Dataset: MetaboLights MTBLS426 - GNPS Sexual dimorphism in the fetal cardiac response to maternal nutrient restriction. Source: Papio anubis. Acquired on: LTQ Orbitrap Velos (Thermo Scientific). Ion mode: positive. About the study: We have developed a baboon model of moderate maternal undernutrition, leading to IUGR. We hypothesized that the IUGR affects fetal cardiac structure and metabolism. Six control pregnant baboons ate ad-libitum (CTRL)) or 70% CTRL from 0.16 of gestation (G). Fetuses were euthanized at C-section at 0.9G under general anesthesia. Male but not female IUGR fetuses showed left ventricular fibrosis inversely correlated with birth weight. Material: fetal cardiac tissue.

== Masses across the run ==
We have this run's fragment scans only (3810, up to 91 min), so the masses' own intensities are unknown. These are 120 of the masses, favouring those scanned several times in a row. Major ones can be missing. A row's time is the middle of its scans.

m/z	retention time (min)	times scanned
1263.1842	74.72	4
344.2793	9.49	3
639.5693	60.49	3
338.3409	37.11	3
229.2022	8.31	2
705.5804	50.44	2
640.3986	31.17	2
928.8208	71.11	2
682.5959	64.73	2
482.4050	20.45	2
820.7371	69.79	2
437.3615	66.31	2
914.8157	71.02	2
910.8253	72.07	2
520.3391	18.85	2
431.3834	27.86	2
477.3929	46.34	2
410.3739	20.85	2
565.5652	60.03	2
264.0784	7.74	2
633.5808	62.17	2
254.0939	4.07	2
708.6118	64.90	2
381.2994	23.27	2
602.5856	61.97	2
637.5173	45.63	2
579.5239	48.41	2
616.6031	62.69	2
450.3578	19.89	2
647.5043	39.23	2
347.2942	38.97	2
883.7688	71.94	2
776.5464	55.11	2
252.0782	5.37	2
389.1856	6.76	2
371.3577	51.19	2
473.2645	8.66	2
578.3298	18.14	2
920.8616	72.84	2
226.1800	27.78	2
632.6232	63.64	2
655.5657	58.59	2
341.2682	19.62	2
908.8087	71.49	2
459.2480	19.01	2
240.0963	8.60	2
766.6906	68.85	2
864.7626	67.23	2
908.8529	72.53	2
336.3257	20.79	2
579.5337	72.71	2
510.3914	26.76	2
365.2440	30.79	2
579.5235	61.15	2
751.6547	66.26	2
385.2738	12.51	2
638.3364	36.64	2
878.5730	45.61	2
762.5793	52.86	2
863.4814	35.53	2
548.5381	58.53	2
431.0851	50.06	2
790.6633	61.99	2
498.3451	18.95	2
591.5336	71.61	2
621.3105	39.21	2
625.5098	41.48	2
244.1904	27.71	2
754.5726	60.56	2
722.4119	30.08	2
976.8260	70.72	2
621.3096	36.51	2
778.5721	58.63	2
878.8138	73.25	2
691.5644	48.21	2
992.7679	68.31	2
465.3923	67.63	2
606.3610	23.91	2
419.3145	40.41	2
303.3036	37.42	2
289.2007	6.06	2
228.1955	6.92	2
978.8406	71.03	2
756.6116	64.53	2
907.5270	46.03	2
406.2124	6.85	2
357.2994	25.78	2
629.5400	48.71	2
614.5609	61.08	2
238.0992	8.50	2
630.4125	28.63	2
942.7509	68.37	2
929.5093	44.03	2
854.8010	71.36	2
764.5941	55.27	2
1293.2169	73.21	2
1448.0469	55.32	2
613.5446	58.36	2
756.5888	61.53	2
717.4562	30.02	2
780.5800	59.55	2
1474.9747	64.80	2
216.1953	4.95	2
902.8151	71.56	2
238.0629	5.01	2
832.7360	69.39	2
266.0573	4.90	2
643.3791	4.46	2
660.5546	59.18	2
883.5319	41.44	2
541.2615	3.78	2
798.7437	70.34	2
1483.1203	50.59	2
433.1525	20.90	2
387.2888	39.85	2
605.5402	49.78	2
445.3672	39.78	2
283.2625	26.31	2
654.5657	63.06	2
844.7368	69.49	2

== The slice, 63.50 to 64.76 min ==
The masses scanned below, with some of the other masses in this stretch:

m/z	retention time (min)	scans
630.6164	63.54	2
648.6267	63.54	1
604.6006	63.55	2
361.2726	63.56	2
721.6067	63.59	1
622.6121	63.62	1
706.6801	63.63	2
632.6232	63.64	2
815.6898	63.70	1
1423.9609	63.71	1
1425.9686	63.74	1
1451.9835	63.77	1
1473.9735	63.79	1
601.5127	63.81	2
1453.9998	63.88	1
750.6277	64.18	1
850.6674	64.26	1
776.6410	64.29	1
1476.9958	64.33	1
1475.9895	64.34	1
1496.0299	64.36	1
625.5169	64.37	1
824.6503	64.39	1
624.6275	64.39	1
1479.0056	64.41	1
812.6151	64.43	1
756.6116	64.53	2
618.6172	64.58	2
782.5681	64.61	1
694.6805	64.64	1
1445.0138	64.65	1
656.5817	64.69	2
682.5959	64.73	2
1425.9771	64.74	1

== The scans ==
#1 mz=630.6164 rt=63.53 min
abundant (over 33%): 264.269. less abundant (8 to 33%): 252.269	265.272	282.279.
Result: Ion formula C42H80NO2+; adduct and structure open. Estimated probability 1.00. Likely class: Sphingolipids.
Peak assignments: 282.279 C18H36NO+ | 264.269 C18H34N+ | 252.269 C17H34N+

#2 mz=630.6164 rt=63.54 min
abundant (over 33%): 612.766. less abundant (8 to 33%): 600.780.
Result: Ion formula C42H80NO2+; adduct and structure open. This scan alone may not settle the call. Much of the strong signal is not assigned to this ion.

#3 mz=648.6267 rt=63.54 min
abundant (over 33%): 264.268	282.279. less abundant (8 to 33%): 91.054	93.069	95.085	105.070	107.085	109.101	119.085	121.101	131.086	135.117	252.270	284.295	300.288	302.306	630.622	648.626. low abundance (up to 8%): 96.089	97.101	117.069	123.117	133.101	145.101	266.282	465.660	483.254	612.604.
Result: Cer 18:1;O2/24:1, C42H81NO3, [M+H]+; ceramide by its class-specific fragments. Double-bond positions are not determined.
Peak assignments: 648.626 C42H82NO3+ (precursor) | 302.306 C18H40NO2+ | 300.288 C18H38NO2+ | 284.295 C18H38NO+ | 282.279 C18H36NO+ | 264.268 C18H34N+ | 145.101 C11H13+ | 135.117 C10H15+ | 133.101 C10H13+ | 131.086 C10H11+ | 123.117 C9H15+ | 121.101 C9H13+ | 119.085 C9H11+ | 117.069 C9H9+ | 109.101 C8H13+ | 107.085 C8H11+ | 105.070 C8H9+ | 97.101 C7H13+ | 95.085 C7H11+ | 93.069 C7H9+ | 91.054 C7H7+

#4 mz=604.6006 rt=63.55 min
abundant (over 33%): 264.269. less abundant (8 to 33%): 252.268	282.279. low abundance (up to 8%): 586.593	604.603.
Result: Lipid: Cer 18:1;O2/22:0 (C40H79NO3, [M+H-H2O]+).
Peak assignments: 604.603 C40H78NO2+ (precursor) | 282.279 C18H36NO+ | 264.269 C18H34N+ | 252.268 C17H34N+

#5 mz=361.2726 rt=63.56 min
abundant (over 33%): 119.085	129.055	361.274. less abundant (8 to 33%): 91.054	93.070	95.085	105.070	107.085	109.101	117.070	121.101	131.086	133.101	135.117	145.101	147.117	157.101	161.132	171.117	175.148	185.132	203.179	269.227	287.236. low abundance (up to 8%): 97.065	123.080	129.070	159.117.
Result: Ion formula C23H37O3+; adduct and structure open. Estimated probability 1.00.
Peak assignments: 361.274 C23H37O3+ (precursor) | 287.236 C20H31O+ loss of C3H6O2 | 269.227 C20H29+ loss of C3H8O3 | 203.179 C15H23+ | 185.132 C14H17+ | 175.148 C13H19+ | 171.117 C13H15+ | 161.132 C12H17+ | 159.117 C12H15+ | 157.101 C12H13+ | 147.117 C11H15+ | 145.101 C11H13+ | 135.117 C10H15+ | 133.101 C10H13+ | 131.086 C10H11+ | 129.070 C10H9+ | 129.055 C6H9O3+ | 123.080 C8H11O+ | 121.101 C9H13+ | 119.085 C9H11+ | 117.070 C9H9+ | 109.101 C8H13+ | 107.085 C8H11+ | 105.070 C8H9+ | 97.065 C6H9O+ | 95.085 C7H11+ | 93.070 C7H9+ | 91.054 C7H7+

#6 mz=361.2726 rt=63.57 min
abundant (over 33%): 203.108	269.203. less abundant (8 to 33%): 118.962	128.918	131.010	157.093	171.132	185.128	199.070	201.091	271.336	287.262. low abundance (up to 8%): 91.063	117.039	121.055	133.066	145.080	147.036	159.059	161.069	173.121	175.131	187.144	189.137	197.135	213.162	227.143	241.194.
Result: Best ion formula, uncertain: C23H37O3+. Much of the strong signal is not assigned to this ion.

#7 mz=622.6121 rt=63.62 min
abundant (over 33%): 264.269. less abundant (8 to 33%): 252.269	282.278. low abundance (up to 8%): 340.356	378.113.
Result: Cer 18:1;O2/22:0, C40H79NO3, [M+H]+; ceramide by its class-specific fragments.
Peak assignments: 282.278 C18H36NO+ | 264.269 C18H34N+ | 252.269 C17H34N+

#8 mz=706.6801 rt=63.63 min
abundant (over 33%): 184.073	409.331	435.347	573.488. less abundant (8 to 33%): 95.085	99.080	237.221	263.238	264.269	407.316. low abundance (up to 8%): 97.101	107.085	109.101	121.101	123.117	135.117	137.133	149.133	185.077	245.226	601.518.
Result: Low-mass fragments fit 149.133 C11H17+, 135.117 C10H15+, 123.117 C9H15+, 121.101 C9H13+, 109.101 C8H13+, 95.085 C7H11+.

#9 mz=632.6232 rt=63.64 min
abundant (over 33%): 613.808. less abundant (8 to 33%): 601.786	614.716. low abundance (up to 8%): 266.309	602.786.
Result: Likely inorganic or metal-containing ion. Estimated probability 0.65.

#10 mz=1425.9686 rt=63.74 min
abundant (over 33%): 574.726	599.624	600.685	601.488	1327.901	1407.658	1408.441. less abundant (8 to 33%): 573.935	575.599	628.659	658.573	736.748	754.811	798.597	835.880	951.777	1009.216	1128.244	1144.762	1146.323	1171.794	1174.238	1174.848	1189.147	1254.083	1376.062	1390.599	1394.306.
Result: Best ion formula, uncertain: C79H143O17P2+. Another ion of the same compound would help confirm this. Much of the strong signal is not assigned to this ion.

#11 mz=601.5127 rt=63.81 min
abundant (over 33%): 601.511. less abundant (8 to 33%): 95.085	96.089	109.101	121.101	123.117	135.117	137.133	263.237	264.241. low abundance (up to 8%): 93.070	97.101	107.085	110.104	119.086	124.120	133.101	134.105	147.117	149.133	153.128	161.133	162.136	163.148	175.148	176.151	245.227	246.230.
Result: Low-mass fragments fit 163.148 C12H19+, 161.133 C12H17+, 153.128 C10H17O+, 149.133 C11H17+, 147.117 C11H15+, 137.133 C10H17+, 135.117 C10H15+, 133.101 C10H13+, 123.117 C9H15+, 121.101 C9H13+, 119.086 C9H11+, 109.101 C8H13+, 107.085 C8H11+, 97.101 C7H13+, 95.085 C7H11+, 93.070 C7H9+.

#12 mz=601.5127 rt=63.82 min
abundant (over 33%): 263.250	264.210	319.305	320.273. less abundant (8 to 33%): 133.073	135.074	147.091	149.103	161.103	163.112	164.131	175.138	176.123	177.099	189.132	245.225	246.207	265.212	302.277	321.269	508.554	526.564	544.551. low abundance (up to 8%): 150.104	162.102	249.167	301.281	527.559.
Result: Low-mass fragments fit 163.112 C11H15O+, 147.091 C9H11N2+.

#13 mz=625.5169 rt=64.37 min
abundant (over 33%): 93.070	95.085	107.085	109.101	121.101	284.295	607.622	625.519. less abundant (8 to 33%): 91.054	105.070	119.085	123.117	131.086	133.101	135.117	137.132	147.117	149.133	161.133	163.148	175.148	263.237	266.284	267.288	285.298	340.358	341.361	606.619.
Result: Ion formula C41H69O4+; adduct and structure open. This scan alone may not settle the call. Estimated probability 0.92.
Peak assignments: 625.519 C41H69O4+ (precursor) | 263.237 C18H31O+ | 175.148 C13H19+ | 163.148 C12H19+ | 161.133 C12H17+ | 149.133 C11H17+ | 147.117 C11H15+ | 137.132 C10H17+ | 135.117 C10H15+ | 133.101 C10H13+ | 131.086 C10H11+ | 123.117 C9H15+ | 121.101 C9H13+ | 119.085 C9H11+ | 109.101 C8H13+ | 107.085 C8H11+ | 105.070 C8H9+ | 95.085 C7H11+ | 93.070 C7H9+ | 91.054 C7H7+

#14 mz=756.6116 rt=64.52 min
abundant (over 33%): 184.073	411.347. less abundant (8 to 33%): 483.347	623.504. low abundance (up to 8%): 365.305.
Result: Level 3: TG 44:6 | C47H78O6 | [M+NH4]+.
Peak assignments: 623.504 C41H67O4+ | 483.347 C31H47O4+ | 411.347 C25H47O4+ | 365.305 C23H41O3+

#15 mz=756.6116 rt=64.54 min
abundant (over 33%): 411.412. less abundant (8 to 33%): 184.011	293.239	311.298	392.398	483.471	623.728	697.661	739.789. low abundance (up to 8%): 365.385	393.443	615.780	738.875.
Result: Best ion formula, uncertain: C47H82NO6+. This scan alone may not settle the call. Much of the strong signal is not assigned to this ion.

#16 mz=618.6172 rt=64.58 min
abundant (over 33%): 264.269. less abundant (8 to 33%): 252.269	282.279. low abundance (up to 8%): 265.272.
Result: ceramide; Cer 18:1;O2/23:0; C41H81NO3; [M+H-H2O]+. Double-bond positions are not determined.
Peak assignments: 282.279 C18H36NO+ | 264.269 C18H34N+ | 252.269 C17H34N+

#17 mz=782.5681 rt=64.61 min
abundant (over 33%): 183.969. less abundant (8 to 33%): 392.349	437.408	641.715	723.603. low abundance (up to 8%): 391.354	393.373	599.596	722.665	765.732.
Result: Best ion formula, uncertain: C44H81NO8P+. Much of the strong signal is not assigned to this ion.

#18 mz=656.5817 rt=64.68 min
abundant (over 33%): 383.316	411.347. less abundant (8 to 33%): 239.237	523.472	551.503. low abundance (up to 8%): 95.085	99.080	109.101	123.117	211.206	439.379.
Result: Lipid: TG 36:0 (C39H74O6, [M+NH4]+).
Peak assignments: 551.503 C35H67O4+ | 523.472 C33H63O4+ | 411.347 C25H47O4+ | 383.316 C23H43O4+ | 239.237 C16H31O+ | 211.206 C14H27O+ | 123.117 C9H15+ | 109.101 C8H13+ | 99.080 C6H11O+ | 95.085 C7H11+

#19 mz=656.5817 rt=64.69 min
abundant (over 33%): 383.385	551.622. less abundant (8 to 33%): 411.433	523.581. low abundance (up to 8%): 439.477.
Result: Best ion formula, uncertain: C39H78NO6+.

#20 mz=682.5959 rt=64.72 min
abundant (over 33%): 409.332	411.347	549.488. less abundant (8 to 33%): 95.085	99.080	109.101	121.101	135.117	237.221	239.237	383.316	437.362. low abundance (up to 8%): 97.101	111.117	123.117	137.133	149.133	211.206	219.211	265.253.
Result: triacylglycerol; TG 38:1; C41H76O6; [M+NH4]+.
Peak assignments: 549.488 C35H65O4+ | 437.362 C27H49O4+ | 411.347 C25H47O4+ | 409.332 C25H45O4+ | 383.316 C23H43O4+ | 265.253 C18H33O+ | 239.237 C16H31O+ | 237.221 C16H29O+ | 219.211 C16H27+ | 149.133 C11H17+ | 137.133 C10H17+ | 135.117 C10H15+ | 123.117 C9H15+ | 121.101 C9H13+ | 111.117 C8H15+ | 109.101 C8H13+ | 99.080 C6H11O+ | 97.101 C7H13+ | 95.085 C7H11+

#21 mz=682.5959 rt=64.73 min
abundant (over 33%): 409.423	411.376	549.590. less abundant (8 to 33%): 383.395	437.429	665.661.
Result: Ion formula C41H80NO6+; adduct and structure open. This scan alone may not settle the call. Much of the strong signal is not assigned to this ion.

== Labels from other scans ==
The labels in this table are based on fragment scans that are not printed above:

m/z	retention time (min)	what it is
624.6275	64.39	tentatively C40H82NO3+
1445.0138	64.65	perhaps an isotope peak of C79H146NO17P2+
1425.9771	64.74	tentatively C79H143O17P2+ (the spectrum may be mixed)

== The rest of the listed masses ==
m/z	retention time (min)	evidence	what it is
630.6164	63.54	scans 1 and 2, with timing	probably [M+H-H2O]+ of the molecule that gives 648.6267 (Cer 18:1;O2/24:1)
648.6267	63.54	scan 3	Cer 18:1;O2/24:1, C42H81NO3 [M+H]+
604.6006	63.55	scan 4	Cer 18:1;O2/22:0, C40H79NO3 [M+H-H2O]+
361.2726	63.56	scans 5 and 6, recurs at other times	C23H37O3+ (perhaps background, or a peak's tail)
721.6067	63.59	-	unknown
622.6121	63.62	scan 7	Cer 18:1;O2/22:0, C40H79NO3 [M+H]+
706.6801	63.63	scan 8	unknown
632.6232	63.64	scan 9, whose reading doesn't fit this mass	unknown
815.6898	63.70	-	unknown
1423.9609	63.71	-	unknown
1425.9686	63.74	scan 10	tentatively C79H143O17P2+ (the spectrum may be mixed)
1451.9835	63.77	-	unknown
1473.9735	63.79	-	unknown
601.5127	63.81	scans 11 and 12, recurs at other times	unknown (perhaps background, or a peak's tail)
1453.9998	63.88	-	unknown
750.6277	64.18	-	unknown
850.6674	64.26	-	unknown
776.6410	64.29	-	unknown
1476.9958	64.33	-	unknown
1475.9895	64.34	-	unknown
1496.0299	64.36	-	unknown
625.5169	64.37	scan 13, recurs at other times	probably C41H69O4+ (perhaps background, or a peak's tail)
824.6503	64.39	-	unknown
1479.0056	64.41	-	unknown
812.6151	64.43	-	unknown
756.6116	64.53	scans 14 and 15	TG 44:6, C47H78O6 [M+NH4]+
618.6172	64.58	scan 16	Cer 18:1;O2/23:0, C41H81NO3 [M+H-H2O]+
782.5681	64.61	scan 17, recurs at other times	tentatively C44H81NO8P+ (the spectrum may be mixed) (perhaps background, or a peak's tail)
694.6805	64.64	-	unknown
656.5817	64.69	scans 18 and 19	TG 36:0, C39H74O6 [M+NH4]+
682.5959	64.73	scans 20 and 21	TG 38:1, C41H76O6 [M+NH4]+

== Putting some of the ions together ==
- At 63.54 min, 2 masses probably come from one molecule, Cer 18:1;O2/24:1 (C42H81NO3): 648.6267 [M+H]+ and 630.6164 [M+H-H2O]+.